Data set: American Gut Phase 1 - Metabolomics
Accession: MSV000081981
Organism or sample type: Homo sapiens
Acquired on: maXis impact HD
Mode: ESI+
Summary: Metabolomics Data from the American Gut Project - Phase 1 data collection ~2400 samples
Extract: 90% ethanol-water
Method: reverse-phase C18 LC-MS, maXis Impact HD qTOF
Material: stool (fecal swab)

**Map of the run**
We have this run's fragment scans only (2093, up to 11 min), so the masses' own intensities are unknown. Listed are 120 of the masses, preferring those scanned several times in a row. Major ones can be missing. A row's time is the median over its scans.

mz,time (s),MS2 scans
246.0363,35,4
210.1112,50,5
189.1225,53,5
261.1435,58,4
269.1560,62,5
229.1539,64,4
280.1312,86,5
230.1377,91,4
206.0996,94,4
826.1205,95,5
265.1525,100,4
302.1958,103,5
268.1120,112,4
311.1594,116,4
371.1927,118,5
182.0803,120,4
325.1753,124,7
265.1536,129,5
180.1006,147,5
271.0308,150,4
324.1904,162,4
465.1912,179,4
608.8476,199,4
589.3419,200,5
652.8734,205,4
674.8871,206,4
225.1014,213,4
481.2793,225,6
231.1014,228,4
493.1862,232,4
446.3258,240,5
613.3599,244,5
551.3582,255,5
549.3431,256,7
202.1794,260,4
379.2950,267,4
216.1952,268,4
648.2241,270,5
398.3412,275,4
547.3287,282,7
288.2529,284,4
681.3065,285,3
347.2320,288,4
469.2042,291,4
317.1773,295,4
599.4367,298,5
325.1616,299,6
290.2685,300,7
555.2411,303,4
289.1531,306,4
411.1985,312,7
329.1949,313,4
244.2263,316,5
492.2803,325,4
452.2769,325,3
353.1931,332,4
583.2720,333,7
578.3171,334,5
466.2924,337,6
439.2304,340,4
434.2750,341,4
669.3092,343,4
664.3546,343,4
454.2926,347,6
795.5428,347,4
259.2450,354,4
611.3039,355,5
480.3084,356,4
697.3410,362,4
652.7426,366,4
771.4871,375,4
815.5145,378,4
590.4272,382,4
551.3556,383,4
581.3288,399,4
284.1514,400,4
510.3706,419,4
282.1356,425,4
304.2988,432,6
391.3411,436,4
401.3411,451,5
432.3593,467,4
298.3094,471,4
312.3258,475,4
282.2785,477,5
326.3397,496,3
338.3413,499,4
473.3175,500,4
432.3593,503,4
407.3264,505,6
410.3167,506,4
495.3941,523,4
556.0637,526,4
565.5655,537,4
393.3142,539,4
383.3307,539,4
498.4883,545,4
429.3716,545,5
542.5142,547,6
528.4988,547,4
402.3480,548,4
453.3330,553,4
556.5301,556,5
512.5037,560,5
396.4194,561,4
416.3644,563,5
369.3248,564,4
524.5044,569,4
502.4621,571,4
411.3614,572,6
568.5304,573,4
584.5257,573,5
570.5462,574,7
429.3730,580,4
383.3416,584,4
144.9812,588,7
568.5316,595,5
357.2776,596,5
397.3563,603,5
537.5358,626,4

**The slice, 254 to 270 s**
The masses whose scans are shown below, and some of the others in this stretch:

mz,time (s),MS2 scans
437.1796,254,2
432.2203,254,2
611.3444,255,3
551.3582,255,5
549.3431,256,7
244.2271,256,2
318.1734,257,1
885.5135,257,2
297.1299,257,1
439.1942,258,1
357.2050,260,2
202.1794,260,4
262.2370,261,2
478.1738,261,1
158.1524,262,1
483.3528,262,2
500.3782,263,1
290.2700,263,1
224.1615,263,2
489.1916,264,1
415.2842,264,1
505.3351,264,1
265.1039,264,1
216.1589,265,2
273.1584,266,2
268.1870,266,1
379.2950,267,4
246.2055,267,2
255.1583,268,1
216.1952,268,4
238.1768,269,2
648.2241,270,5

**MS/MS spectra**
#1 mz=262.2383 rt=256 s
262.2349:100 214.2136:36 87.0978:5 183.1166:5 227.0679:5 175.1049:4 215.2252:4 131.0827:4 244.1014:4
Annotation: Ion formula probably C14H32NO3+. This scan alone may not settle the call. Confidence 0.78.
Annotated peaks:
- m/z 262.2349 C14H32NO3+ (precursor)
- m/z 214.2136 C13H28NO+

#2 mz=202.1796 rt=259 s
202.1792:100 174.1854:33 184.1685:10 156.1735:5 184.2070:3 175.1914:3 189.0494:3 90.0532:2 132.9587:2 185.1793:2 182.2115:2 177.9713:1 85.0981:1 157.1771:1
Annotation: Likely formula C11H23NO2 ([M+H]+, ion C11H24NO2+). This scan alone may not settle the call. Confidence 0.87.
Annotated peaks:
- m/z 202.1792 C11H24NO2+ (precursor)
- m/z 184.1685 C11H22NO+
- m/z 174.1854 C10H24NO+
- m/z 156.1735 C10H22N+
- m/z 90.0532 C3H8NO2+

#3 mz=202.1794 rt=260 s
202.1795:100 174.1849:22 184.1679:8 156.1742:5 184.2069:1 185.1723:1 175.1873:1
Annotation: Ion formula C11H24NO2+; adduct and structure open. Confidence 1.00.
Annotated peaks:
- m/z 202.1795 C11H24NO2+ (precursor)
- m/z 184.1679 C11H22NO+
- m/z 174.1849 C10H24NO+
- m/z 156.1742 C10H22N+

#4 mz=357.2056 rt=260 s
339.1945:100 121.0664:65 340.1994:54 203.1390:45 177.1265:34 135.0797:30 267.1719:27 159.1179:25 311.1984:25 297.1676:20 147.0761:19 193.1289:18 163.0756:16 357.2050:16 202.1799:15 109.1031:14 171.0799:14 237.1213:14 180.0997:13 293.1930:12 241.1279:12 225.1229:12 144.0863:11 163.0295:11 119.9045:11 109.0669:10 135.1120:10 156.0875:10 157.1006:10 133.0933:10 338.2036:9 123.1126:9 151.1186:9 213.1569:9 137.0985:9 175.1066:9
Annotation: Likely formula C22H28O4 ([M+H]+, ion C22H29O4+).

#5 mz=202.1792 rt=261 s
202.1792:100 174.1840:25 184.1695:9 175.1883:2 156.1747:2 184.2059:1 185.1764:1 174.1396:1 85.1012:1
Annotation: Ion formula C11H24NO2+; adduct and structure open. Confidence 1.00.
Annotated peaks:
- m/z 202.1792 C11H24NO2+ (precursor)
- m/z 184.1695 C11H22NO+
- m/z 174.1840 C10H24NO+
- m/z 156.1747 C10H22N+

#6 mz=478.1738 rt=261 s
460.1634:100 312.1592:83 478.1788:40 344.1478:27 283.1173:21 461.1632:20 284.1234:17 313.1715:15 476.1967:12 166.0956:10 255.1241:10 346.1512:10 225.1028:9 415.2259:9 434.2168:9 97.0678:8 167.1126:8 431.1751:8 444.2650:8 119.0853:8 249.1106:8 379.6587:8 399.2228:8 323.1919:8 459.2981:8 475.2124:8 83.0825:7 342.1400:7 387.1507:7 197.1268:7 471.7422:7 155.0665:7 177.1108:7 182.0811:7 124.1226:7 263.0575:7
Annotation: Neutral losses: H2O to 460.1634. Small ions: 119.0853 C9H11+.

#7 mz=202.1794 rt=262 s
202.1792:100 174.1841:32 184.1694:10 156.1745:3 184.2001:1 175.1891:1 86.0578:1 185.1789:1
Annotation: Ion formula C11H24NO2+; adduct and structure open. Confidence 1.00.
Annotated peaks:
- m/z 202.1792 C11H24NO2+ (precursor)
- m/z 184.1694 C11H22NO+
- m/z 174.1841 C10H24NO+
- m/z 156.1745 C10H22N+

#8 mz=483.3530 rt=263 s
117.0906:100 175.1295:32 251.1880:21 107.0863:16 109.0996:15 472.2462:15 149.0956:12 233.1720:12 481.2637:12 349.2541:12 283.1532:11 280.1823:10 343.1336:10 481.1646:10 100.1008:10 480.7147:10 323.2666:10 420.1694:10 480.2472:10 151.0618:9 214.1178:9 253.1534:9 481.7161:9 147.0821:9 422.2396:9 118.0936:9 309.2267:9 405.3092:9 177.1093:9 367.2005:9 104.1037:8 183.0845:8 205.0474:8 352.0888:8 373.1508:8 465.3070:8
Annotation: [M+H]+ of C24H50O9; best candidate, uncertain: PPG (8), CC(O)COC(C)COC(C)COC(C)COC(C)COC(C)COC(C)COC(C)CO. Confidence 0.67. Class: Organooxygen compounds.
Annotated peaks:
- m/z 349.2541 C18H37O6+
- m/z 309.2267 C15H33O6+
- m/z 233.1720 C12H25O4+
- m/z 183.0845 C6H15O6+
- m/z 149.0956 C10H13O+
- m/z 117.0906 C6H13O2+
- m/z 109.0996 C8H13+
Candidates for C24H50O9 [M+H]+, with the chance of each:
- 67% PPG (8), CC(O)COC(C)COC(C)COC(C)COC(C)COC(C)COC(C)COC(C)CO
- 3% CC(O)COC(C)COC(C)COC(C)COCC(C)OCC(C)OCC(C)OCC(C)O
- 30% other

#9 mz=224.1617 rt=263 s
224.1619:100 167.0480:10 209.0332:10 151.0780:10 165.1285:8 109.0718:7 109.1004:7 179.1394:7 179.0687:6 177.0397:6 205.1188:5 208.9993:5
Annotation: Elutes with scan 2, and the two masses fit one molecule, C11H23NO2, as [M+H]+ there and [M+Na]+ here. So this ion is probably C11H23NNaO2+.

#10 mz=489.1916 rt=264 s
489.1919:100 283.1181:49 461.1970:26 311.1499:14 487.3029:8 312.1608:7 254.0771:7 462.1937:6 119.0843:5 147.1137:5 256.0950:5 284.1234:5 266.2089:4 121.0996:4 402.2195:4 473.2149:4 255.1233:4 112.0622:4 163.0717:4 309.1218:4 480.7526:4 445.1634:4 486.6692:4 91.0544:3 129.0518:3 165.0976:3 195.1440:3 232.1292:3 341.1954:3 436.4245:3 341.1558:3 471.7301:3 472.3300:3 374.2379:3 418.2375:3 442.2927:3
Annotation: Neutral losses: CO to 461.1970. Small ions: 91.0544 C7H7+.

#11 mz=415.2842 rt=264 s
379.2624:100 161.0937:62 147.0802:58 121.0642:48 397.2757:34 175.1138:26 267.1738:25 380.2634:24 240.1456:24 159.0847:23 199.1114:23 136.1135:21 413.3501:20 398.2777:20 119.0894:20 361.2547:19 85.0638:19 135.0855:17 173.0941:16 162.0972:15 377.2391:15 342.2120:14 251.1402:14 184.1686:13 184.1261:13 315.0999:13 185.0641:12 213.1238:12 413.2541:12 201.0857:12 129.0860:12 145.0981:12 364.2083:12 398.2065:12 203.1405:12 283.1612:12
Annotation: Ion formula probably C26H39O4+. Much of the strong signal is not assigned to this ion.

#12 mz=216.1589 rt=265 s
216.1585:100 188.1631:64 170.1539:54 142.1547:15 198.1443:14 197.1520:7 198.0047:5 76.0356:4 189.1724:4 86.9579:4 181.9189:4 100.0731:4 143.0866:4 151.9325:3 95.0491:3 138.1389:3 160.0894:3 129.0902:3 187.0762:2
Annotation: Likely formula C11H21NO3 ([M+H]+, ion C11H22NO3+). Confidence 0.89. Class: Carboxylic acids and derivatives. This scan alone may not settle the call.
Annotated peaks:
- m/z 216.1585 C11H22NO3+ (precursor)
- m/z 188.1631 C10H22NO2+
- m/z 170.1539 C10H20NO+
- m/z 129.0902 C7H13O2+
- m/z 95.0491 C6H7O+

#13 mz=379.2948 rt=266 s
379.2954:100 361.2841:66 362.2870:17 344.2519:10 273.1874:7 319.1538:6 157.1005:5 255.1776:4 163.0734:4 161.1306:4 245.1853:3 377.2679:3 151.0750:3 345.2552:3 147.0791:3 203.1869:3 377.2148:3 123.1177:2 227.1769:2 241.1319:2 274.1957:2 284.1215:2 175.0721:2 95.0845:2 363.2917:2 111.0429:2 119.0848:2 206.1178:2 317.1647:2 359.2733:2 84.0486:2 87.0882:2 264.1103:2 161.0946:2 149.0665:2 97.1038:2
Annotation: Ion formula probably C22H39N2O3+. This scan alone may not settle the call. Confidence 0.81.
Annotated peaks:
- m/z 379.2954 C22H39N2O3+ (precursor)
- m/z 361.2841 C22H37N2O2+
- m/z 245.1853 C12H25N2O3+
- m/z 163.0734 C10H11O2+
- m/z 161.1306 C12H17+
- m/z 157.1005 C12H13+
- m/z 151.0750 C9H11O2+
- m/z 147.0791 C10H11O+

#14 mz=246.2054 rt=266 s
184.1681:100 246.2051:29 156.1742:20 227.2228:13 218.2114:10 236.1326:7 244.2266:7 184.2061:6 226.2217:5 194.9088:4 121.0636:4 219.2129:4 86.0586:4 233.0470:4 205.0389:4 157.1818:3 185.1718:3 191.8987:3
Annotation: Likely formula C13H27NO3 ([M+H]+, ion C13H28NO3+). Confidence 0.94.
Annotated peaks:
- m/z 246.2051 C13H28NO3+ (precursor)
- m/z 218.2114 C12H28NO2+
- m/z 184.2061 C12H26N+
- m/z 184.1681 C11H22NO+
- m/z 156.1742 C10H22N+
- m/z 121.0636 C8H9O+
- m/z 86.0586 C4H8NO+
Candidates for C13H27NO3 [M+H]+, with the chance of each:
- 14% CCCCCCCCN(C=O)CCOCCO (in silico)
- 8% N-[2-(2-hydroxyethoxy)ethyl]nonanamide, CCCCCCCCC(=O)NCCOCCO
- 78% other

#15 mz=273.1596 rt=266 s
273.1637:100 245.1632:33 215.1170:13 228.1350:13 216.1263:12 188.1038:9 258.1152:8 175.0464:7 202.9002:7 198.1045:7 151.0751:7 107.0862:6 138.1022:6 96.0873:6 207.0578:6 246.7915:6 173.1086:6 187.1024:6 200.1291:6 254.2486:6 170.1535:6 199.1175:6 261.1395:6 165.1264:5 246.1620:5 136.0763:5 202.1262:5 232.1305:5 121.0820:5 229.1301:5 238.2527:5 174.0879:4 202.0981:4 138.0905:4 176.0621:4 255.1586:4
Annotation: Neutral losses: CO to 245.1632. Small ions: 136.0763 C8H10NO+, 107.0862 C8H11+.

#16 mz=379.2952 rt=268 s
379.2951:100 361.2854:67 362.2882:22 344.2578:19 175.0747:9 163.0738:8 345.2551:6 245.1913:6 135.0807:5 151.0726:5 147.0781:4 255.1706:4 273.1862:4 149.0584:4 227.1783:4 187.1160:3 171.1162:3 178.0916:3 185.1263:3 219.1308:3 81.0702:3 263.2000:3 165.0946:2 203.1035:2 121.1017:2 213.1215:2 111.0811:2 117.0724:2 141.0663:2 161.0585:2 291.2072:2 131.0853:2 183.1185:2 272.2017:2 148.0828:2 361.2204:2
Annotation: Likely formula C22H38N2O3 ([M+H]+, ion C22H39N2O3+). Confidence 0.77.
Annotated peaks:
- m/z 379.2951 C22H39N2O3+ (precursor)
- m/z 361.2854 C22H37N2O2+
- m/z 344.2578 C22H34NO2+
- m/z 255.1706 C13H23N2O3+
- m/z 185.1263 C9H17N2O2+
- m/z 175.0747 C11H11O2+
- m/z 171.1162 C13H15+
- m/z 163.0738 C10H11O2+
- m/z 149.0584 C9H9O2+
- m/z 135.0807 C9H11O+

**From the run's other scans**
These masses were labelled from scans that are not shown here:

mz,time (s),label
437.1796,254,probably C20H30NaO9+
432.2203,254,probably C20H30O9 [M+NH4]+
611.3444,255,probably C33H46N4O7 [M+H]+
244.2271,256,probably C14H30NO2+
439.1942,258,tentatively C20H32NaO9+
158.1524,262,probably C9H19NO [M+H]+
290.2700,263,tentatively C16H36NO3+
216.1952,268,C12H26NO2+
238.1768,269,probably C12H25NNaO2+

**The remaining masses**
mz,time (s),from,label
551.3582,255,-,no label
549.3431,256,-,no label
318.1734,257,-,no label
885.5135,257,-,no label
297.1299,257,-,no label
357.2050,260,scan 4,probably C22H28O4 [M+H]+
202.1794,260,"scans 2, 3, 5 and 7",probably C11H23NO2 [M+H]+
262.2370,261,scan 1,tentatively C14H32NO3+
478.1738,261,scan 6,no label
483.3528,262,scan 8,"tentatively PPG (8), C24H50O9 [M+H]+, usually a lab contaminant"
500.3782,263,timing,"probably [M+NH4]+ of the molecule that gives 483.3528 (tentatively PPG (8)), usually a lab contaminant"
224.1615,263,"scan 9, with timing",probably [M+Na]+ of the molecule that gives 202.1794 (C11H23NO2)
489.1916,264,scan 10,no label
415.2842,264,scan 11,tentatively C26H39O4+ (the spectrum may be mixed)
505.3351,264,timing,"probably [M+Na]+ of the molecule that gives 483.3528 (tentatively PPG (8)), usually a lab contaminant"
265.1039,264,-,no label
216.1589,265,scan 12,probably C11H21NO3 [M+H]+
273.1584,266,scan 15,no label
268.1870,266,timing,probably [M+Na]+ of the molecule that gives 246.2055 (C13H27NO3)
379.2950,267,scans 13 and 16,probably C22H38N2O3 [M+H]+
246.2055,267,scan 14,probably C13H27NO3 [M+H]+
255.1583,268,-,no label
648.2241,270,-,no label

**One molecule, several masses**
- At 260 s, 2 masses probably come from one molecule, C11H23NO2: 202.1794 [M+H]+ and 224.1615 [M+Na]+.
- At 262 s, 3 masses probably come from one molecule, tentatively PPG (8) (C24H50O9), usually a lab contaminant: 483.3528 [M+H]+, 505.3351 [M+Na]+ and 500.3782 [M+NH4]+.
- At 267 s, 2 masses probably come from one molecule, C13H27NO3: 246.2055 [M+H]+ and 268.1870 [M+Na]+.